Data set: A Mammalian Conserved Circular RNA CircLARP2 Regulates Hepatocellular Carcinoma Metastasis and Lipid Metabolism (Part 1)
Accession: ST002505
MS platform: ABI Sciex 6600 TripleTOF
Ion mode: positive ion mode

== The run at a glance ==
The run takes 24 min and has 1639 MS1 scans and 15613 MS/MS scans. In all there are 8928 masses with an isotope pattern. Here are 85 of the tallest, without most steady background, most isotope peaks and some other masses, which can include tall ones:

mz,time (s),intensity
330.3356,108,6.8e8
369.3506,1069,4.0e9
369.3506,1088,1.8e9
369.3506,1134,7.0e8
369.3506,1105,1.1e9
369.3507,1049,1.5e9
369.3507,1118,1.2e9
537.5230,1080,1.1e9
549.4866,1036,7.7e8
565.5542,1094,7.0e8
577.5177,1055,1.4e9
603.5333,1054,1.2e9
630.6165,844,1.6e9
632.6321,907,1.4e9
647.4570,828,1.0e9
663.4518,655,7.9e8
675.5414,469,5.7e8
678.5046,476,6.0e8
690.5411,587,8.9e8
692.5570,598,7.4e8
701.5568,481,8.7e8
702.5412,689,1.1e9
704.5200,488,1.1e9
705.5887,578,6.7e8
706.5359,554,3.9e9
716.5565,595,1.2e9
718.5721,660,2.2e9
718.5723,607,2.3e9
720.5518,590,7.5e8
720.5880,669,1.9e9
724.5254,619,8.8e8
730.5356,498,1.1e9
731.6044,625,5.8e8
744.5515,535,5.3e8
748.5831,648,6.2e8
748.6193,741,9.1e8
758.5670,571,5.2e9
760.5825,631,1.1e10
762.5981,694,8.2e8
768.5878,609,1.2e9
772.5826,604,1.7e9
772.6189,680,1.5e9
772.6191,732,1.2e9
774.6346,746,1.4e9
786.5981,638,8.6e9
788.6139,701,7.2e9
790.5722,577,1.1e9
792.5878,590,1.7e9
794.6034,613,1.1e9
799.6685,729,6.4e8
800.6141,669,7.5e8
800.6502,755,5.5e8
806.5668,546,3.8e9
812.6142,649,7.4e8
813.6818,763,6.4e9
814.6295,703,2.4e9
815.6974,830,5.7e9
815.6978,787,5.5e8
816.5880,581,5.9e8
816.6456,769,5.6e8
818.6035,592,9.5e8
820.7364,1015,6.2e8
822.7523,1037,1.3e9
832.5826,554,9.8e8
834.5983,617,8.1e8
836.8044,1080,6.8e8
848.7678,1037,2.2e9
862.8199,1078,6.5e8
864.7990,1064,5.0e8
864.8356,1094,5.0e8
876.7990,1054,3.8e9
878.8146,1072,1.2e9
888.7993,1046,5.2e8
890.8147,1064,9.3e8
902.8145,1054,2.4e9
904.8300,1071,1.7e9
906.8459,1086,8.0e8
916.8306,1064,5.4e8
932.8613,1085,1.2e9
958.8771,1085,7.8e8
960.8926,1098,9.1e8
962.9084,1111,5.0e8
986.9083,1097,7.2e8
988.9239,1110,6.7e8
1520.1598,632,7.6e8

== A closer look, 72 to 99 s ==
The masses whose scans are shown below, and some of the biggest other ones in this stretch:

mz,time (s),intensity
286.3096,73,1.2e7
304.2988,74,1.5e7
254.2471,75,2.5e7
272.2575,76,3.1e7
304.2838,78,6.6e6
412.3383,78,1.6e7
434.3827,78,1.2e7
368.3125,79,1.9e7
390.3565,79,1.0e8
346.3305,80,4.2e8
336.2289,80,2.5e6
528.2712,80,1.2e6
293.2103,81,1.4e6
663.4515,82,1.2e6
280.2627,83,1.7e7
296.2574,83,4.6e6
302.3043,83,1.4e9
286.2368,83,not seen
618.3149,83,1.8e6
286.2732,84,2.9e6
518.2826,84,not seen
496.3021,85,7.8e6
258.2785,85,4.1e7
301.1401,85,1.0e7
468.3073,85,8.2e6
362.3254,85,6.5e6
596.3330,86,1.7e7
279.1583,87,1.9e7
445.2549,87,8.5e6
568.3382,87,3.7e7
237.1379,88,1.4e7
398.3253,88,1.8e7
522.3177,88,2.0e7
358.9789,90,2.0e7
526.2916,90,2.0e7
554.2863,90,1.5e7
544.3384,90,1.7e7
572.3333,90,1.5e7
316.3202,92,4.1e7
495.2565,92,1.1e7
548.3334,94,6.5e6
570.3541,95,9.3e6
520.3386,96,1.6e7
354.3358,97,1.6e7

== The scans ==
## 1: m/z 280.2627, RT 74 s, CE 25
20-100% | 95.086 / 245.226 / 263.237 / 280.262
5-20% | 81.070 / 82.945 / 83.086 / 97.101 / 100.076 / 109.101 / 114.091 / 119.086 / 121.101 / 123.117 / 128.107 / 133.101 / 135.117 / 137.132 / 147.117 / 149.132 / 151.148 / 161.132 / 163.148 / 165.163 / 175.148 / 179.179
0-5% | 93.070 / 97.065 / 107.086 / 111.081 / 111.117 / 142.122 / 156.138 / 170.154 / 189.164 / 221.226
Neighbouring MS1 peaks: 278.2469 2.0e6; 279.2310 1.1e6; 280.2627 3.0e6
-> Ion formula C18H34NO+; adduct and structure open.
Peak formulas, by exact mass: 81.070 = C6H9+ | 83.086 = C6H11+ | 93.070 = C7H9+ | 95.086 = C7H11+ | 97.065 = C6H9O+ | 97.101 = C7H13+ | 100.076 = C5H10NO+ | 107.086 = C8H11+ | 109.101 = C8H13+ | 111.081 = C7H11O+ | 111.117 = C8H15+ | 114.091 = C6H12NO+ | 119.086 = C9H11+ | 121.101 = C9H13+ | 123.117 = C9H15+ | 128.107 = C7H14NO+ | 133.101 = C10H13+ | 135.117 = C10H15+ | 137.132 = C10H17+ | 142.122 = C8H16NO+ | 147.117 = C11H15+ | 149.132 = C11H17+ | 151.148 = C11H19+ | 156.138 = C9H18NO+ | 163.148 = C12H19+ | 165.163 = C12H21+ | 170.154 = C10H20NO+ | 179.179 = C13H23+ | 221.226 = C16H29+ (C2H5NO lost) | 245.226 = C18H29+ (H2O + NH3 lost) | 263.237 = C18H31O+ (NH3 lost) | 280.262 = precursor

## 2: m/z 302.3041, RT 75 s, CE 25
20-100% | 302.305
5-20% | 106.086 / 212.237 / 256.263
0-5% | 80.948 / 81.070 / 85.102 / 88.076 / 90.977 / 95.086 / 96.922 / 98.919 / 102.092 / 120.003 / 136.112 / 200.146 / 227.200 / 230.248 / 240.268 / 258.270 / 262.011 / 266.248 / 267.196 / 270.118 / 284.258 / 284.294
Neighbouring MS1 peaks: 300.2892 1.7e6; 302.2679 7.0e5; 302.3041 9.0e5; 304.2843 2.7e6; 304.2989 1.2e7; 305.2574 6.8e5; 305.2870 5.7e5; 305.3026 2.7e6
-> Ion formula C18H40NO2+; adduct and structure open.
Structure candidates, most likely first: 0.27 stearic acid, CCCCCCCCCCCCCCCCCC(=O)O as [M+NH4]+ | 0.07 2,2'-(Tetradecylimino)diethanol, CCCCCCCCCCCCCCN(CCO)CCO as [M+H]+ | 0.66 none of these
Peak formulas, by exact mass: 81.070 = C6H9+ | 85.102 = C6H13+ | 88.076 = C4H10NO+ | 95.086 = C7H11+ | 102.092 = C5H12NO+ | 106.086 = C4H12NO2+ | 212.237 = C14H30N+ (C4H10O2 lost) | 230.248 = C14H32NO+ (C4H8O lost) | 240.268 = C16H34N+ (C2H6O2 lost) | 256.263 = C16H34NO+ (C2H6O lost) | 284.294 = C18H38NO+ (H2O lost) | 302.305 = precursor

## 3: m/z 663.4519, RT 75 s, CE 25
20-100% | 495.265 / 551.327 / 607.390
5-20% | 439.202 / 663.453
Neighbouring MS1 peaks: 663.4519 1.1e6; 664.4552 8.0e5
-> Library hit: Tris(2,4-di-tert-butylphenyl)phosphate; C42H63O4P; [M+H]+; CC(C)(C)c1ccc(OP(=O)(Oc2ccc(C(C)(C)C)cc2C(C)(C)C)Oc2ccc(C(C)(C)C)cc2C(C)(C)C)c(C(C)(C)C)c1. Isomers are not excluded. (Organic phosphoric acids and derivatives).
Peak formulas, by exact mass: 495.265 = C30H40O4P+ | 551.327 = C34H48O4P+ | 607.390 = C38H56O4P+ (C4H8 lost) | 663.453 = precursor

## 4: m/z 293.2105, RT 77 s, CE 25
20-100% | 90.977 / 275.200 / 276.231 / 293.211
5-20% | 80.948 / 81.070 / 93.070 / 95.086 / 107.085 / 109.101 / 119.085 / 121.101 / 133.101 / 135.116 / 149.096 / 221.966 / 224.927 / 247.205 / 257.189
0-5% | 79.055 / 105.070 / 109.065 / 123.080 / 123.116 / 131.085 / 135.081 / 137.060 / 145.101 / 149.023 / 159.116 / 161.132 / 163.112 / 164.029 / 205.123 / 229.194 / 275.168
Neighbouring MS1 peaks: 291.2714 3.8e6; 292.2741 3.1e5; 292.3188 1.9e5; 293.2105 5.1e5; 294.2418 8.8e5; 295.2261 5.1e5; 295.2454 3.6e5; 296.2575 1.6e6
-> Ion formula C18H29O3+; adduct and structure open.
Peak formulas, by exact mass: 79.055 = C6H7+ | 81.070 = C6H9+ | 93.070 = C7H9+ | 95.086 = C7H11+ | 105.070 = C8H9+ | 107.085 = C8H11+ | 109.065 = C7H9O+ | 109.101 = C8H13+ | 119.085 = C9H11+ | 121.101 = C9H13+ | 123.080 = C8H11O+ | 123.116 = C9H15+ | 131.085 = C10H11+ | 133.101 = C10H13+ | 135.081 = C9H11O+ | 135.116 = C10H15+ | 137.060 = C8H9O2+ | 145.101 = C11H13+ | 149.096 = C10H13O+ | 159.116 = C12H15+ | 161.132 = C12H17+ | 163.112 = C11H15O+ | 205.123 = C13H17O2+ (C5H12O lost) | 247.205 = C17H27O+ (CH2O2 lost) | 257.189 = C18H25O+ (2 H2O lost) | 275.200 = C18H27O2+ (H2O lost) | 293.211 = precursor

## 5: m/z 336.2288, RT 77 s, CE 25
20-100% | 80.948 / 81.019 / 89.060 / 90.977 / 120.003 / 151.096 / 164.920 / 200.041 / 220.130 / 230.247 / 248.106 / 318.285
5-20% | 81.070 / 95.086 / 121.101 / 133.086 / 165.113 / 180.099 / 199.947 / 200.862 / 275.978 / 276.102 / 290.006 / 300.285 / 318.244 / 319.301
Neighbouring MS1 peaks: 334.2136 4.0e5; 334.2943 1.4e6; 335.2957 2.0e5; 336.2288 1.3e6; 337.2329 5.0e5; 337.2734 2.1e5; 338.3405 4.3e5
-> Ion formula C18H35KNO2+; adduct and structure open. This ion alone may not settle the call.

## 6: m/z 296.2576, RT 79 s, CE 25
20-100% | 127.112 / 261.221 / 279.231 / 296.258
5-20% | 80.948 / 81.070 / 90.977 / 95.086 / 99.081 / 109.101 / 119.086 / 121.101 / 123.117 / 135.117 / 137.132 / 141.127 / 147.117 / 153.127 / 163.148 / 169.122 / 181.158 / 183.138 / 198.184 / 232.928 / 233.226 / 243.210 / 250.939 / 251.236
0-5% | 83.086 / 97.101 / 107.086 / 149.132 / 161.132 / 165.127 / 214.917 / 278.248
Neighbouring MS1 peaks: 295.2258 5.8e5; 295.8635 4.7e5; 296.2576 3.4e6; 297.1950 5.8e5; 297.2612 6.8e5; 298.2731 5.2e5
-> Ion formula C18H34NO2+; adduct and structure open.
Peak formulas, by exact mass: 81.070 = C6H9+ | 83.086 = C6H11+ | 95.086 = C7H11+ | 97.101 = C7H13+ | 99.081 = C6H11O+ | 107.086 = C8H11+ | 109.101 = C8H13+ | 119.086 = C9H11+ | 121.101 = C9H13+ | 123.117 = C9H15+ | 127.112 = C8H15O+ | 135.117 = C10H15+ | 137.132 = C10H17+ | 141.127 = C9H17O+ | 147.117 = C11H15+ | 149.132 = C11H17+ | 153.127 = C10H17O+ | 161.132 = C12H17+ | 163.148 = C12H19+ | 165.127 = C11H17O+ | 169.122 = C10H17O2+ | 181.158 = C12H21O+ | 183.138 = C11H19O2+ | 233.226 = C17H29+ (CH5NO2 lost) | 243.210 = C18H27+ (2 H2O + NH3 lost) | 261.221 = C18H29O+ (H2O + NH3 lost) | 278.248 = C18H32NO+ (H2O lost) | 279.231 = C18H31O2+ (NH3 lost) | 296.258 = precursor

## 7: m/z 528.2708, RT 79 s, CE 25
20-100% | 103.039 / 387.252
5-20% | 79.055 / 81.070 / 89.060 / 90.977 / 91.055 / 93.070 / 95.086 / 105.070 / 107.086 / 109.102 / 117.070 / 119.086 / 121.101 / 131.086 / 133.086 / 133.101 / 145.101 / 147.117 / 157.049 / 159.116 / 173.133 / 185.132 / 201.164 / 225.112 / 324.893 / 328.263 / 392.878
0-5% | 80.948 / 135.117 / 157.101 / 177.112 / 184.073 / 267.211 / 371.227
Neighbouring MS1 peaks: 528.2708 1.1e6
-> Ion formula C26H43NO8P+; adduct and structure open. Class: Glycerophospholipids.
Peak formulas, by exact mass: 79.055 = C6H7+ | 81.070 = C6H9+ | 89.060 = C4H9O2+ | 91.055 = C7H7+ | 93.070 = C7H9+ | 95.086 = C7H11+ | 103.039 = C4H7O3+ | 105.070 = C8H9+ | 107.086 = C8H11+ | 109.102 = C8H13+ | 117.070 = C9H9+ | 119.086 = C9H11+ | 121.101 = C9H13+ | 131.086 = C10H11+ | 133.086 = C6H13O3+ | 133.101 = C10H13+ | 135.117 = C10H15+ | 145.101 = C11H13+ | 147.117 = C11H15+ | 157.049 = C7H9O4+ | 157.101 = C12H13+ | 159.116 = C12H15+ | 173.133 = C13H17+ | 177.112 = C8H17O4+ | 184.073 = C5H15NO4P+ | 185.132 = C14H17+ | 201.164 = C15H21+ | 225.112 = C12H17O4+ | 267.211 = C20H27+ | 328.263 = C22H34NO+

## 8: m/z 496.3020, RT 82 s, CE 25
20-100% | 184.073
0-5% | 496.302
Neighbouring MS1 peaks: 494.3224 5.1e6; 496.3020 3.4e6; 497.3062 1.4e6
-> Probably PC 15:0, C23H46NO8P, as [M+H]+. A better scan would help confirm this.
Peak formulas, by exact mass: 184.073 = C5H15NO4P+ | 496.302 = precursor

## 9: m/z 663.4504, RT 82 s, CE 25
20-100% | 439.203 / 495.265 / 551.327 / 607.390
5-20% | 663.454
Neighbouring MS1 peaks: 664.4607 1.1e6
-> [M+H]+ of Tris(2,4-di-tert-butylphenyl)phosphate (C42H63O4P); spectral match. CC(C)(C)c1ccc(OP(=O)(Oc2ccc(C(C)(C)C)cc2C(C)(C)C)Oc2ccc(C(C)(C)C)cc2C(C)(C)C)c(C(C)(C)C)c1.
Peak formulas, by exact mass: 439.203 = C26H32O4P+ | 495.265 = C30H40O4P+ | 551.327 = C34H48O4P+ | 607.390 = C38H56O4P+ (C4H8 lost) | 663.454 = precursor

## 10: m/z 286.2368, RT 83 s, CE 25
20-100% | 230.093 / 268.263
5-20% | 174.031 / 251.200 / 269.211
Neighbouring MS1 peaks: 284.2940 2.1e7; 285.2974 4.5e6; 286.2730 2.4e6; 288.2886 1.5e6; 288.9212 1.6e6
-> Tentative composition C16H32NO3+.

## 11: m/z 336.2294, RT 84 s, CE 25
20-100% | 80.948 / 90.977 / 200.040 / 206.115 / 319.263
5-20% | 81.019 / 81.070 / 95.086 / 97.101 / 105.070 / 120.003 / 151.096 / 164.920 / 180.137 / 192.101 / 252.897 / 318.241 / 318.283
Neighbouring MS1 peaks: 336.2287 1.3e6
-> Tentative composition C18H35KNO2+. This ion alone may not settle the call.

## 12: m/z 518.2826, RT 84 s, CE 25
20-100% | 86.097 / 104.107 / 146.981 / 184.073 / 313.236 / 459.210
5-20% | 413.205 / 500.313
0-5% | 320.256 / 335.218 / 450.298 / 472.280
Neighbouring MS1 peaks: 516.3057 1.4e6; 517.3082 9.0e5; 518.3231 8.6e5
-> Tentative composition C23H46NNaO8P+. Class: Glycerophospholipids.
Peak formulas, by exact mass: 86.097 = C5H12N+ | 104.107 = C5H14NO+ | 146.981 = C2H5NaO4P+ | 313.236 = C16H34NaO4+ | 335.218 = C18H32NaO4+

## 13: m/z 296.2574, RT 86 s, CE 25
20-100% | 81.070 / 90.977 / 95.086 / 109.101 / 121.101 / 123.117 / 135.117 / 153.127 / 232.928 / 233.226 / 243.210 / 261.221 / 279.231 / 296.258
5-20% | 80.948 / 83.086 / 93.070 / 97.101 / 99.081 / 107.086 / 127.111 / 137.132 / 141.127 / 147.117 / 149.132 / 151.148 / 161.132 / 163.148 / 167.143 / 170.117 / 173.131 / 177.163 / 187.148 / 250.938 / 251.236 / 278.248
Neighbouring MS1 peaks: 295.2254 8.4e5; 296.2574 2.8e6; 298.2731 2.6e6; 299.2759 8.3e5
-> Ion formula C18H34NO2+; adduct and structure open.
Peak formulas, by exact mass: 81.070 = C6H9+ | 83.086 = C6H11+ | 93.070 = C7H9+ | 95.086 = C7H11+ | 97.101 = C7H13+ | 99.081 = C6H11O+ | 107.086 = C8H11+ | 109.101 = C8H13+ | 121.101 = C9H13+ | 123.117 = C9H15+ | 127.111 = C8H15O+ | 135.117 = C10H15+ | 137.132 = C10H17+ | 141.127 = C9H17O+ | 147.117 = C11H15+ | 149.132 = C11H17+ | 151.148 = C11H19+ | 153.127 = C10H17O+ | 161.132 = C12H17+ | 163.148 = C12H19+ | 167.143 = C11H19O+ | 170.117 = C9H16NO2+ | 177.163 = C13H21+ | 233.226 = C17H29+ (CH5NO2 lost) | 243.210 = C18H27+ (2 H2O + NH3 lost) | 261.221 = C18H29O+ (H2O + NH3 lost) | 278.248 = C18H32NO+ (H2O lost) | 279.231 = C18H31O2+ (NH3 lost) | 296.258 = precursor

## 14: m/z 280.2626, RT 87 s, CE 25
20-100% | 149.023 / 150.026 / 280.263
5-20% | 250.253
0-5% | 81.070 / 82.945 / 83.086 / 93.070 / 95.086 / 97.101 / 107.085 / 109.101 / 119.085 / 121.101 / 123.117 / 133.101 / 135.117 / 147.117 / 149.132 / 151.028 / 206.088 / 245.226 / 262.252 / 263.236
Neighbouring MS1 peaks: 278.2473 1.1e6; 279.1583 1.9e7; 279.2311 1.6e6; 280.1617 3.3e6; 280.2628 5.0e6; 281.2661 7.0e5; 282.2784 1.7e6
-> Tentative composition C18H34NO+. Possibly formed in the source.

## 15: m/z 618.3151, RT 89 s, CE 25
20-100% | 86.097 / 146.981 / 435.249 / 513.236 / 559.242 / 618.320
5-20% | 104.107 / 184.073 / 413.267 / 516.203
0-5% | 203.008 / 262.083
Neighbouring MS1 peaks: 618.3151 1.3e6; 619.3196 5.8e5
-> Fragments with one fitting formula: 104.107 C5H14NO+, 86.097 C5H12N+. No formula scored well. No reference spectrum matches.

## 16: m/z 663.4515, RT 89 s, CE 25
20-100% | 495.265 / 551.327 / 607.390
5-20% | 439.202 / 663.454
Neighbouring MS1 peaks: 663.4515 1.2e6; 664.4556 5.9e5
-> [M+H]+, C42H63O4P, CC(C)(C)c1ccc(OP(=O)(Oc2ccc(C(C)(C)C)cc2C(C)(C)C)Oc2ccc(C(C)(C)C)cc2C(C)(C)C)c(C(C)(C)C)c1, Tris(2,4-di-tert-butylphenyl)phosphate [level 2]. Compound class: Organic phosphoric acids and derivatives.
Peak formulas, by exact mass: 439.202 = C26H32O4P+ | 495.265 = C30H40O4P+ | 551.327 = C34H48O4P+ | 607.390 = C38H56O4P+ (C4H8 lost) | 663.454 = precursor

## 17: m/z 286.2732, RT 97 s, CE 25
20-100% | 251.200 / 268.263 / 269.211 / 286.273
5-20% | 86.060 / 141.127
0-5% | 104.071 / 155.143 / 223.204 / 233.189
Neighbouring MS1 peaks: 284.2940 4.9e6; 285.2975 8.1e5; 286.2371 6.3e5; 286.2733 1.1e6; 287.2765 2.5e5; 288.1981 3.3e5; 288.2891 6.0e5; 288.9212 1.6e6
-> Likely formula C17H35NO2 ([M+H]+, ion C17H36NO2+).
Peak formulas, by exact mass: 86.060 = C4H8NO+ | 141.127 = C9H17O+ | 268.263 = C17H34NO+ (H2O lost) | 286.273 = precursor

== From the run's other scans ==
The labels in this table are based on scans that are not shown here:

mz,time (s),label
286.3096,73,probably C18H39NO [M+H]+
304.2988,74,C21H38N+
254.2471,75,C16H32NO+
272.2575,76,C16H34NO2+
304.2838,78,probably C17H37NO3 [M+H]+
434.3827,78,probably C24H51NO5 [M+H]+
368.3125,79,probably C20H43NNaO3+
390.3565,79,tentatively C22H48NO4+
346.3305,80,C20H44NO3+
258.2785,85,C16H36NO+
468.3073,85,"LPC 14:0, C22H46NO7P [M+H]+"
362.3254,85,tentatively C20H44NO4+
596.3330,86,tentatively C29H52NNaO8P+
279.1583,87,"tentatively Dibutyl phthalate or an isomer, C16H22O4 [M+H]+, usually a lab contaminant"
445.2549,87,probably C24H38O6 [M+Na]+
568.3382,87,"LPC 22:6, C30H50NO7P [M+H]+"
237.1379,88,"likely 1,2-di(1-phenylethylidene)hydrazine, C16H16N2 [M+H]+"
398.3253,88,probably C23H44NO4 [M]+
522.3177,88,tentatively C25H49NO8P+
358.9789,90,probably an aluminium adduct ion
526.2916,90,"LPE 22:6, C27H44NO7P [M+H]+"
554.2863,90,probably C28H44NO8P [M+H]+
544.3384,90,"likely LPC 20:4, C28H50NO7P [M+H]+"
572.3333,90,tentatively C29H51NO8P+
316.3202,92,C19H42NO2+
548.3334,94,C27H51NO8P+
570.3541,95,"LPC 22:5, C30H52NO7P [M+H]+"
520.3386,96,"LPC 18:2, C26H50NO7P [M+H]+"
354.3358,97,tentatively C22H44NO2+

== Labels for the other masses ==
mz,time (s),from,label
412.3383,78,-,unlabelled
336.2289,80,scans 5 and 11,probably C18H35KNO2+
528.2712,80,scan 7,C26H43NO8P+
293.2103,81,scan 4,C18H29O3+
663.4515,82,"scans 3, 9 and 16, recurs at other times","putatively Tris(2,4-di-tert-butylphenyl)phosphate, C42H63O4P [M+H]+, usually a lab contaminant (perhaps background, or a peak's tail)"
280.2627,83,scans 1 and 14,C18H34NO+
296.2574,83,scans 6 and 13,C18H34NO2+
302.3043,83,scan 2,C18H40NO2+
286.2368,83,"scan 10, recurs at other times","tentatively C16H32NO3+ (not in the survey scan, so doubtful) (perhaps background, or a peak's tail)"
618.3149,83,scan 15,unlabelled
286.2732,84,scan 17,probably C17H35NO2 [M+H]+
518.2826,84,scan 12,"tentatively C23H46NNaO8P+ (not in the survey scan, so doubtful)"
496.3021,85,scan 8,"likely PC 15:0, C23H46NO8P [M+H]+"
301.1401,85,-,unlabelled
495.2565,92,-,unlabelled